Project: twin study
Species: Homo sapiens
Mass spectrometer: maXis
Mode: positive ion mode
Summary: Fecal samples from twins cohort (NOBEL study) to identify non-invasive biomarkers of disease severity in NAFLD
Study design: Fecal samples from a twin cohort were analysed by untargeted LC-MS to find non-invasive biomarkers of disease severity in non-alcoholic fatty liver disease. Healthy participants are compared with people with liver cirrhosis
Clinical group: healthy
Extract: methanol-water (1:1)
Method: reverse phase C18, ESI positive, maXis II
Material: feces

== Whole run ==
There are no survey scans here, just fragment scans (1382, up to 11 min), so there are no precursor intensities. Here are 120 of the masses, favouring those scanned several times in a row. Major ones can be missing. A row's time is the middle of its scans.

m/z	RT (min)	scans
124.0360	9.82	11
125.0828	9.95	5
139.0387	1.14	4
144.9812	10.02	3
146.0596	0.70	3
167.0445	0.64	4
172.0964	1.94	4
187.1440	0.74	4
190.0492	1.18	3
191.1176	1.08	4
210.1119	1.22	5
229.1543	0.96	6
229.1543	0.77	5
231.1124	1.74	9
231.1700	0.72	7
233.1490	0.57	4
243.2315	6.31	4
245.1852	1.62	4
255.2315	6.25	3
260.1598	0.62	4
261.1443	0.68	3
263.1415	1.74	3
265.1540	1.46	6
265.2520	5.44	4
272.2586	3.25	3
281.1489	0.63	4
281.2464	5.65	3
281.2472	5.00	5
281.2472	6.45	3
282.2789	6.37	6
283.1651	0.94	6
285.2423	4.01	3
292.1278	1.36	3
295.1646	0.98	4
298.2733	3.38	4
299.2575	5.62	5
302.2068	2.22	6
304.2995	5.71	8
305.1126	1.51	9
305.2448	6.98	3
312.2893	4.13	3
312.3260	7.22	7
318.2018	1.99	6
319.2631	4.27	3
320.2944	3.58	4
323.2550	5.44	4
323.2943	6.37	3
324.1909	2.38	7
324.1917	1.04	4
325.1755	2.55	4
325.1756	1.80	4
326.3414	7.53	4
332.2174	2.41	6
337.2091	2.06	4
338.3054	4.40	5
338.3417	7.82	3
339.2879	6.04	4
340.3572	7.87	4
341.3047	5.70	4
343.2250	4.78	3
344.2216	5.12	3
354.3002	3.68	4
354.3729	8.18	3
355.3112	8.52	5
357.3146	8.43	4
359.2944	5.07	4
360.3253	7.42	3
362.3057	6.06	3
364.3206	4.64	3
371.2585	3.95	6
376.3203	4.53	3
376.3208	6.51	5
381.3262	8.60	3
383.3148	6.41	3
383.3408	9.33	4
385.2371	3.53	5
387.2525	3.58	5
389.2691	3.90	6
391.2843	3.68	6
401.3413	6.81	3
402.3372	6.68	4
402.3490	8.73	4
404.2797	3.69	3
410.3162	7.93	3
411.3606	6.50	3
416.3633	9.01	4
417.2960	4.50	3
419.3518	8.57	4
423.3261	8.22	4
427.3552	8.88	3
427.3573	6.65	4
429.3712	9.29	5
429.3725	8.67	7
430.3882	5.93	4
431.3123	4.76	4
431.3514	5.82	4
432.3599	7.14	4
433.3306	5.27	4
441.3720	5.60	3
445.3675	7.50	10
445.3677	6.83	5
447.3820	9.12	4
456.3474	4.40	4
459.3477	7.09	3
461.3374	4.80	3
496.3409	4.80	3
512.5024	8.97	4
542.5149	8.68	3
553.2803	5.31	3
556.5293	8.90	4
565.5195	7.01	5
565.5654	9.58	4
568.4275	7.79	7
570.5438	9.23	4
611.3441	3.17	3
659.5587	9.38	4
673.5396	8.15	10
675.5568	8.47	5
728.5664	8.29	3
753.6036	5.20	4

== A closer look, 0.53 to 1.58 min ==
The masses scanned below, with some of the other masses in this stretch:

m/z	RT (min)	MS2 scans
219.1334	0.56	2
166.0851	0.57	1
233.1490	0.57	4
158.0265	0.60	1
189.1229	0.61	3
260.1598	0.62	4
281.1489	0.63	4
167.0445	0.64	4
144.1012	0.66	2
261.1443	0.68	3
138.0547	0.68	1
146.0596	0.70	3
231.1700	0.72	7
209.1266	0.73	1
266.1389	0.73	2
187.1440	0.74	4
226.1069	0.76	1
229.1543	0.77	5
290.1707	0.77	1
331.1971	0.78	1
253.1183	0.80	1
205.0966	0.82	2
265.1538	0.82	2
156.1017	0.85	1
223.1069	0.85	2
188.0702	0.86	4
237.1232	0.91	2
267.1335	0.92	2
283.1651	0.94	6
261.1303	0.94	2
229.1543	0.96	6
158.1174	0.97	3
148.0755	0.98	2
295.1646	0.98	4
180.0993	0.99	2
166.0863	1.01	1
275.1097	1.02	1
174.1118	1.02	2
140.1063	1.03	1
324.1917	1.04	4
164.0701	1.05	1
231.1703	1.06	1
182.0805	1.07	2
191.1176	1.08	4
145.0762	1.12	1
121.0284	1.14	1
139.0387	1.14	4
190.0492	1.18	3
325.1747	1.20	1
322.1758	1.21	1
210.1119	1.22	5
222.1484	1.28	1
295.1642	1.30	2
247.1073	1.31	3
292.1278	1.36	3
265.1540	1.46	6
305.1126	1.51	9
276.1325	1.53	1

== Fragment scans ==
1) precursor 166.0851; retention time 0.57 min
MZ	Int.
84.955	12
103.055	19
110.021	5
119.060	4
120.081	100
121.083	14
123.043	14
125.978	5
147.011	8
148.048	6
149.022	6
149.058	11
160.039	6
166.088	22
Assigned ions: 123.043 C7H7O2+, 120.081 C8H10N+, 103.055 C8H7+. Likely formula C9H11NO2 ([M+H]+, ion C9H12NO2+). (p = 0.92).
Possible structures for C9H11NO2 [M+H]+ (probability): 13% Phenylalanine, NC(Cc1ccccc1)C(=O)O | 87% other

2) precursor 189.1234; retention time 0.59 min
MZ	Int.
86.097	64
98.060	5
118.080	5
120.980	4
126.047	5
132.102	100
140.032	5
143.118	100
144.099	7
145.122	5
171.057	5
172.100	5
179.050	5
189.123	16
Assigned product ions: 143.118 C7H15N2O+, 132.102 C6H14NO2+, 98.060 C5H8NO+, 86.097 C5H12N+. Likely formula C8H16N2O3 ([M+H]+, ion C8H17N2O3+). (p = 0.96). Likely class: Carboxylic acids and derivatives.
Possible structures for C8H16N2O3 [M+H]+ (probability): 17% Gly-Ile, CCC(C)C(NC(=O)CN)C(=O)O | 83% other

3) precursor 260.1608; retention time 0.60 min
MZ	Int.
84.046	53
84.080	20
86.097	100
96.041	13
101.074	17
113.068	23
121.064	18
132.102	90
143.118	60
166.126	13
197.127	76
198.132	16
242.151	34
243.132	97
Assigned product ions: 243.132 C11H19N2O4+, 86.097 C5H12N+. Likely formula C11H21N3O4 ([M+H]+, ion C11H22N3O4+). (p = 1.00)

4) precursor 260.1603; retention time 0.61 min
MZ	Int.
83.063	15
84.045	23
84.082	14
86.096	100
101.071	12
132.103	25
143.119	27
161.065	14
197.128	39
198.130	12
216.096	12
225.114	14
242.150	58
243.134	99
Likely formula C11H21N3O4 ([M+H]+, ion C11H22N3O4+). (p = 0.99)

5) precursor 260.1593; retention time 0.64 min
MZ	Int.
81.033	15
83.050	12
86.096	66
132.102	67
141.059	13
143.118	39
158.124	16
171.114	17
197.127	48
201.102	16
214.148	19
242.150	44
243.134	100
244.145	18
Assigned product ions: 243.134 C11H19N2O4+, 197.127 C10H17N2O2+, 132.102 C6H14NO2+, 86.096 C5H12N+. The ion is C11H22N3O4+. (p = 0.99).
Possible structures (probability): 14% Pyroglutamylleucine, CC(C)CC(NC(=O)C1CCC(=O)N1)C(=O)O as [M+NH4]+ | 5% CC(C)CC(NC(=O)CCC(N)C(N)=O)C(=O)O as [M+H]+ (in silico) | 81% other

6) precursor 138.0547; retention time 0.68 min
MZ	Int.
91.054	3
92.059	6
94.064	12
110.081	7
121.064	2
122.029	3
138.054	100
Tentative composition C7H8NO2+. This scan alone may not settle the call.

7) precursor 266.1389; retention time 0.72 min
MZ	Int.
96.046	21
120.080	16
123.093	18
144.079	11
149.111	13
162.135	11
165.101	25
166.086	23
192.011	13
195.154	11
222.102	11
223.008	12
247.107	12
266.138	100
Peaks explained: 166.086 C9H12NO2+, 120.080 C8H10N+. Tentative composition C14H20NO4+.

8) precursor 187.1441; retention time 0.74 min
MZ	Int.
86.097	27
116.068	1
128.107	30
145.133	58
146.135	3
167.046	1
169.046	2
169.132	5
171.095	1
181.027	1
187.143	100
Peaks explained: 145.133 C7H17N2O+, 128.107 C7H14NO+, 86.097 C5H12N+. C9H18N2O2, seen as [M+H]+; assigned to N-(5-acetamidopentyl)acetamide, CC(=O)NCCCCCNC(C)=O. (p = 0.98).
Possible structures for C9H18N2O2 [M+H]+ (probability): 98% N-(5-acetamidopentyl)acetamide, CC(=O)NCCCCCNC(C)=O | 2% other

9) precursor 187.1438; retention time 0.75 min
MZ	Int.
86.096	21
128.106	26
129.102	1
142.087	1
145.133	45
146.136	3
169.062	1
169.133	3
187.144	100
Fragments: 169.133 C9H17N2O+, 145.133 C7H17N2O+, 128.106 C7H14NO+, 86.096 C5H12N+. The ion is C9H19N2O2+. (p = 1.00)

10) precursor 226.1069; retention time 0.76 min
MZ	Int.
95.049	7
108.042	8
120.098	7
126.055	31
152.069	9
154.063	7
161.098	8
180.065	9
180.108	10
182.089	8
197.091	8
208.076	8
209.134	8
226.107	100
Neutral losses: C2H6O to 180.065. Fragment formulas: 180.065 C9H10NO3+, 152.069 C8H10NO2+, 126.055 C6H8NO2+, 95.049 C6H7O+. Likely formula C11H15NO4 ([M+H]+, ion C11H16NO4+).

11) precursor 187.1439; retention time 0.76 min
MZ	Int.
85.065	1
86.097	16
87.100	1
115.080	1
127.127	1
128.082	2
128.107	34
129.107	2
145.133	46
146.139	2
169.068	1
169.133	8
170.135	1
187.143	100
Assigned product ions: 145.133 C7H17N2O+, 128.107 C7H14NO+, 86.097 C5H12N+. The ion is C9H19N2O2+. (p = 1.00)

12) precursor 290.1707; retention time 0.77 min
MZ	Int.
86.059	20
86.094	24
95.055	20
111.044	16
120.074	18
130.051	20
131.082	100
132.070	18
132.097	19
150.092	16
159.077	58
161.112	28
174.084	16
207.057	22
Fragment formulas: 131.082 C5H11N2O2+, 86.059 C4H8NO+. Tentative composition C12H24N3O5+.

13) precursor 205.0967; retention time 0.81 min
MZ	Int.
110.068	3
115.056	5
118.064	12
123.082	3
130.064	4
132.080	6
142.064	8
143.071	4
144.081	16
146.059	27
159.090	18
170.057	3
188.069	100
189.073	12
Fragments: 188.069 C11H10NO2+, 146.059 C9H8NO+, 144.081 C10H10N+, 118.064 C8H8N+. Level 2: Tryptophan | C11H12N2O2 | [M+H]+ | NC(Cc1c[nH]c2ccccc12)C(=O)O Ambiguous: O=C(O)CNCc1c[nH]c2ccccc12 fits too.

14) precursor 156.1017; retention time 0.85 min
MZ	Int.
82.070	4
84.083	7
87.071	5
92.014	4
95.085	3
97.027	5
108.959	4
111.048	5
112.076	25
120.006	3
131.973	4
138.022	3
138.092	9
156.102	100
Neutral losses: H2O to 138.092. Assigned product ions: 138.092 C8H12NO+, 112.076 C6H10NO+, 95.085 C7H11+. Likely formula C8H13NO2 ([M+H]+, ion C8H14NO2+).

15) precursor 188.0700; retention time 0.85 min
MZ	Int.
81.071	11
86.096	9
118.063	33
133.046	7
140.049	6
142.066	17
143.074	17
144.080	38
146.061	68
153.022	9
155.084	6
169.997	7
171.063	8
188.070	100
Comes out with scan 13, and the two masses fit one molecule, C11H12N2O2, as [M+H]+ there and [M+H-NH3]+ here. The ion is then C11H10NO2+.

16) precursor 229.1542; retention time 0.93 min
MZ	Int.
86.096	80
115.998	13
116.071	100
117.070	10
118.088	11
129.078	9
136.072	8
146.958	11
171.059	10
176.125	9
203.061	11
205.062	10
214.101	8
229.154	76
Assigned product ions: 117.070 C9H9+, 116.071 C5H10NO2+, 86.096 C5H12N+. Likely formula C11H20N2O3 ([M+H]+, ion C11H21N2O3+). (p = 0.92).
Possible structures for C11H20N2O3 [M+H]+ (probability): 14% H-Ile-Pro-OH, CCC(C)C(N)C(=O)N1CCCC1C(=O)O | 10% Leucylproline, CC(C)CC(N)C(=O)N1CCCC1C(=O)O | 76% other

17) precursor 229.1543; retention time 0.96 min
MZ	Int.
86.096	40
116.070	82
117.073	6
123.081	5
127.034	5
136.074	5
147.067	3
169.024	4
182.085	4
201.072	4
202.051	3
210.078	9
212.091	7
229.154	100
Assigned ions: 116.070 C5H10NO2+, 86.096 C5H12N+. Likely formula C11H20N2O3 ([M+H]+, ion C11H21N2O3+). (p = 0.94).
Possible structures for C11H20N2O3 [M+H]+ (probability): 15% H-Ile-Pro-OH, CCC(C)C(N)C(=O)N1CCCC1C(=O)O | 6% Leucylproline, CC(C)CC(N)C(=O)N1CCCC1C(=O)O | 79% other

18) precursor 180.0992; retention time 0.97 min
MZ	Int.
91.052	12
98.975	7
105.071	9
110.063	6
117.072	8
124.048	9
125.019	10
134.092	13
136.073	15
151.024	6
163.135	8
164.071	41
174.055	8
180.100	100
Likely formula C8H15NO2 ([M+Na]+, ion C8H15NNaO2+).

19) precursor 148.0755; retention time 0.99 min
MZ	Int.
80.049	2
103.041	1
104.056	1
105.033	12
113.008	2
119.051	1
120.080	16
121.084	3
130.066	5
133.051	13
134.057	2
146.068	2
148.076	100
Peaks explained: 120.080 C8H10N+, 105.033 C7H5O+, 80.049 C5H6N+. The ion is C9H10NO+. (p = 0.92)

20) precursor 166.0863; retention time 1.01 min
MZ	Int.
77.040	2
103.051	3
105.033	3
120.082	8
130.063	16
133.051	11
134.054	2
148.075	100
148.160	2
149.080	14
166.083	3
Neutral losses: H2O to 148.075. Likely formula C9H11NO2 ([M+H]+, ion C9H12NO2+). This scan alone may not settle the call. (p = 0.78).
Possible structures for C9H11NO2 [M+H]+ (probability): 11% 2-(Dimethylamino)benzoic acid, CN(C)c1ccccc1C(=O)O | 89% other

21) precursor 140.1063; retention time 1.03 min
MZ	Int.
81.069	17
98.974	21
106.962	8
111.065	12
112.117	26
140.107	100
The ion is C8H14NO+.

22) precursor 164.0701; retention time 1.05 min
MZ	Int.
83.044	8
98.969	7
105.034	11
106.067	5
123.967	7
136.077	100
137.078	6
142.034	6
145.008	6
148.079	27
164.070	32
The ion is C9H10NO2+. This ion alone may not settle the call.

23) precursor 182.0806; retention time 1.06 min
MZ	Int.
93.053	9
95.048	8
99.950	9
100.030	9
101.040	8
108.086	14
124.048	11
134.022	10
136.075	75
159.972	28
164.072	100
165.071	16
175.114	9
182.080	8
Neutral losses: CH2O2 to 136.075. Fragment formulas: 136.075 C8H10NO+, 134.022 C7H4NO2+, 93.053 C3H9O3+. Likely formula C9H11NO3 ([M+H]+, ion C9H12NO3+).

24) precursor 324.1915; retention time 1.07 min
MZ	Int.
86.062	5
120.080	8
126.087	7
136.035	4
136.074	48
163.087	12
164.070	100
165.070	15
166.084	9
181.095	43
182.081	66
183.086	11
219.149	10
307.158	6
Fragments: 182.081 C9H12NO3+, 165.070 C13H9+, 164.070 C9H10NO2+. Tentative composition C16H26N3O4+. (p = 0.76)

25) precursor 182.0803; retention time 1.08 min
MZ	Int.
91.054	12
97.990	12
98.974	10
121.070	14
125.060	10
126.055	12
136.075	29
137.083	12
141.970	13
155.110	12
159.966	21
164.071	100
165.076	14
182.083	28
Fragment formulas: 164.071 C9H10NO2+, 136.075 C8H10NO+, 126.055 C6H8NO2+. Likely formula C9H11NO3 ([M+H]+, ion C9H12NO3+). (p = 0.93)

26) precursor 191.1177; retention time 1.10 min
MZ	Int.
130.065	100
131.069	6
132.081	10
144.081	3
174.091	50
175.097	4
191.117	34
Neutral losses: NH3 to 174.091. Assigned product ions: 174.091 C11H12NO+, 130.065 C9H8N+. [M+H]+ of C11H14N2O, probably Tryptophanol, NC(CO)Cc1c[nH]c2ccccc12. (p = 0.71).
Possible structures for C11H14N2O [M+H]+ (probability): 71% Tryptophanol, NC(CO)Cc1c[nH]c2ccccc12 | 29% other

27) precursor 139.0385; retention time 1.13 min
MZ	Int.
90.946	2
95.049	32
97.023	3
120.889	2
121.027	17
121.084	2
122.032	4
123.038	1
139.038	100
Assigned ions: 121.027 C7H5O2+, 95.049 C6H7O+. Likely formula C7H6O3 ([M+H]+, ion C7H7O3+). (p = 0.95)

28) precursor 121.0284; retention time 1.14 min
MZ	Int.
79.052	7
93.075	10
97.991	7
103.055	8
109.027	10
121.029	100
Tentative composition C7H5O2+.

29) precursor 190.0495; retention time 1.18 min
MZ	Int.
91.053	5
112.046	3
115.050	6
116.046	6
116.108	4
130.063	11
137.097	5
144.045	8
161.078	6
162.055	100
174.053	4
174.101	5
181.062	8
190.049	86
Fragments: 162.055 C9H8NO2+, 144.045 C9H6NO+, 91.053 C7H7+. Likely formula C10H7NO3 ([M+H]+, ion C10H8NO3+). (p = 0.95).
Possible structures for C10H7NO3 [M+H]+ (probability): 29% Kynurenic acid, O=C(O)c1cc(=O)c2ccccc2[nH]1 | 9% 8-hydroxy-2-quinolinecarboxylic acid, O=C(O)c1ccc2cccc(O)c2n1 | 62% other

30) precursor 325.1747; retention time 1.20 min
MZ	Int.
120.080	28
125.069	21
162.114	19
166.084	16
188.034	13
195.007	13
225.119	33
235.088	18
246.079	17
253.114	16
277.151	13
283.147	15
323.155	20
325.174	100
Unassigned.

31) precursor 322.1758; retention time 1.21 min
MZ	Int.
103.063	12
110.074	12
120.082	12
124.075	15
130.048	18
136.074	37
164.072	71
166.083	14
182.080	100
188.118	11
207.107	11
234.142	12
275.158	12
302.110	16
Assigned ions: 182.080 C9H12NO3+, 166.083 C4H12N3O4+, 124.075 C7H10NO+. Tentative composition C16H24N3O4+. (p = 0.61)

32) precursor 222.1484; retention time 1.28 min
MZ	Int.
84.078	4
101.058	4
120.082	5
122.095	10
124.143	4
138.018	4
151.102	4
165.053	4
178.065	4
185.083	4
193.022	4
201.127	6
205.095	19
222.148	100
Tentative composition C13H20NO2+.

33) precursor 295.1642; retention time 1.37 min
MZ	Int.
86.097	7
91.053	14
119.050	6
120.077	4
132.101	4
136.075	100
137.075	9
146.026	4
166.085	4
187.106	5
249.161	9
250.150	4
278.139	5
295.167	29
Peaks explained: 278.139 C15H20NO4+, 249.161 C14H21N2O2+, 136.075 C8H10NO+, 132.101 C6H14NO2+, 119.050 C8H7O+, 91.053 C7H7+. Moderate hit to H-Tyr-Leu-OH, CC(C)CC(NC(=O)C(N)Cc1ccc(O)cc1)C(=O)O; C15H22N2O4 as [M+H]+. The formula is firmer than the structure. The isomer H-Tyr-Ile-OH (CCC(C)C(NC(=O)C(N)Cc1ccc(O)cc1)C(=O)O) fits about as well.

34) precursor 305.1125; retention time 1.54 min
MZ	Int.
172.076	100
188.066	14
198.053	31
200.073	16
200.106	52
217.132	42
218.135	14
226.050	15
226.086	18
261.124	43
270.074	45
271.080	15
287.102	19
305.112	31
Peaks explained: 270.074 C15H12NO4+, 261.124 C14H17N2O3+, 217.132 C13H17N2O+, 200.106 C13H14NO+, 198.053 C12H8NO2+, 172.076 C11H10NO+. The ion is C15H17N2O5+. (p = 0.93)

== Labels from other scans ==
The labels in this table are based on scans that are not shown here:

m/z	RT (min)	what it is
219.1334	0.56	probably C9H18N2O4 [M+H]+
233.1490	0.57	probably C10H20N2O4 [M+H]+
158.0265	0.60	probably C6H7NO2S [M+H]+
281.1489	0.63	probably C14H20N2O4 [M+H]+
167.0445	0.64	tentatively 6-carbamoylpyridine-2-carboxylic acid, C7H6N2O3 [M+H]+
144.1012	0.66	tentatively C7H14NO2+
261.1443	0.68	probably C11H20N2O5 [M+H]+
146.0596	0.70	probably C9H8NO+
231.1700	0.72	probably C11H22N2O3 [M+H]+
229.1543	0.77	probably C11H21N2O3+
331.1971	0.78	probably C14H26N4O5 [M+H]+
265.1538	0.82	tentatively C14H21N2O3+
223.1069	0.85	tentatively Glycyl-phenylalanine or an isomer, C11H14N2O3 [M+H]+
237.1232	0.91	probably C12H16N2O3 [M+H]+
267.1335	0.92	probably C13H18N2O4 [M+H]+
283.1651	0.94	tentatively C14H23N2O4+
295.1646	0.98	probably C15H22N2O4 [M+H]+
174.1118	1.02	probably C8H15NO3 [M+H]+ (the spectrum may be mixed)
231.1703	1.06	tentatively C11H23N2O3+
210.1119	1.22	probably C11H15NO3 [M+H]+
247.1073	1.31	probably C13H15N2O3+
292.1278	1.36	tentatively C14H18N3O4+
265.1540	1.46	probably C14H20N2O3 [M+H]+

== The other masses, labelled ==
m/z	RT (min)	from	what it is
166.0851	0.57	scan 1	probably C9H11NO2 [M+H]+
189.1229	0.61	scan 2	probably C8H16N2O3 [M+H]+
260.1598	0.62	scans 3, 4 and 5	probably C11H21N3O4 [M+H]+
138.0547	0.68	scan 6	tentatively C7H8NO2+
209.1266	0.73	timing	probably [M+Na]+ of the molecule that gives 187.1440 (N-(5-acetamidopentyl)acetamide)
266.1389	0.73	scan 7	tentatively C14H20NO4+
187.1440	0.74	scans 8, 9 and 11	N-(5-acetamidopentyl)acetamide, C9H18N2O2 [M+H]+
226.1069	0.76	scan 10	probably C11H15NO4 [M+H]+
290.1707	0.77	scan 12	tentatively C12H24N3O5+
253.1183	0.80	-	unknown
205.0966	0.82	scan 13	putatively Tryptophan or an isomer, C11H12N2O2 [M+H]+
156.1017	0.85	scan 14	probably C8H13NO2 [M+H]+
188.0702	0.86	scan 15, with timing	probably [M+H-NH3]+ of the molecule that gives 205.0966 (putatively Tryptophan or an isomer)
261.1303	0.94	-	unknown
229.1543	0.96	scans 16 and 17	probably C11H20N2O3 [M+H]+
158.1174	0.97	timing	probably [M+H]+ of the molecule that gives 180.0993 (C8H15NO2)
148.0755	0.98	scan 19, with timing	probably [M+H-H2O]+ of the molecule that gives 166.0863 (C9H11NO2)
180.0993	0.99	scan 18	probably C8H15NO2 [M+Na]+
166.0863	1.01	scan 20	probably C9H11NO2 [M+H]+
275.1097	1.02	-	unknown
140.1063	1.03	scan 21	probably C8H14NO+
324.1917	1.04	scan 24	tentatively C16H26N3O4+
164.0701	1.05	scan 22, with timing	probably [M+H-H2O]+ of the molecule that gives 182.0805 (C9H11NO3)
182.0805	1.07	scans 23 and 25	probably C9H11NO3 [M+H]+
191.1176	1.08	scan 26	likely Tryptophanol, C11H14N2O [M+H]+
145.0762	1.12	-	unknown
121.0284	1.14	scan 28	tentatively C7H5O2+
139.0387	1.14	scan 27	probably C7H6O3 [M+H]+
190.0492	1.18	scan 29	probably C10H7NO3 [M+H]+
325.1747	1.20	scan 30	unknown
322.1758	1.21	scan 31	tentatively C16H24N3O4+
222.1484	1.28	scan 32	tentatively C13H20NO2+
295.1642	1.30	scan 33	tentatively H-Tyr-Leu-OH or an isomer, C15H22N2O4 [M+H]+
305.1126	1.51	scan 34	C15H17N2O5+
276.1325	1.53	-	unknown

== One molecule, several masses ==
- At 0.74 min, 2 masses probably come from one molecule, N-(5-acetamidopentyl)acetamide (C9H18N2O2): 187.1440 [M+H]+ and 209.1266 [M+Na]+.
- At 0.82 min, 2 masses probably come from one molecule, putatively Tryptophan or an isomer (C11H12N2O2): 205.0966 [M+H]+ and 188.0702 [M+H-NH3]+.
- At 0.99 min, 2 masses probably come from one molecule, C8H15NO2: 180.0993 [M+Na]+ and 158.1174 [M+H]+.
- At 1.01 min, 2 masses probably come from one molecule, C9H11NO2: 166.0863 [M+H]+ and 148.0755 [M+H-H2O]+.
- At 1.07 min, 2 masses probably come from one molecule, C9H11NO3: 182.0805 [M+H]+ and 164.0701 [M+H-H2O]+.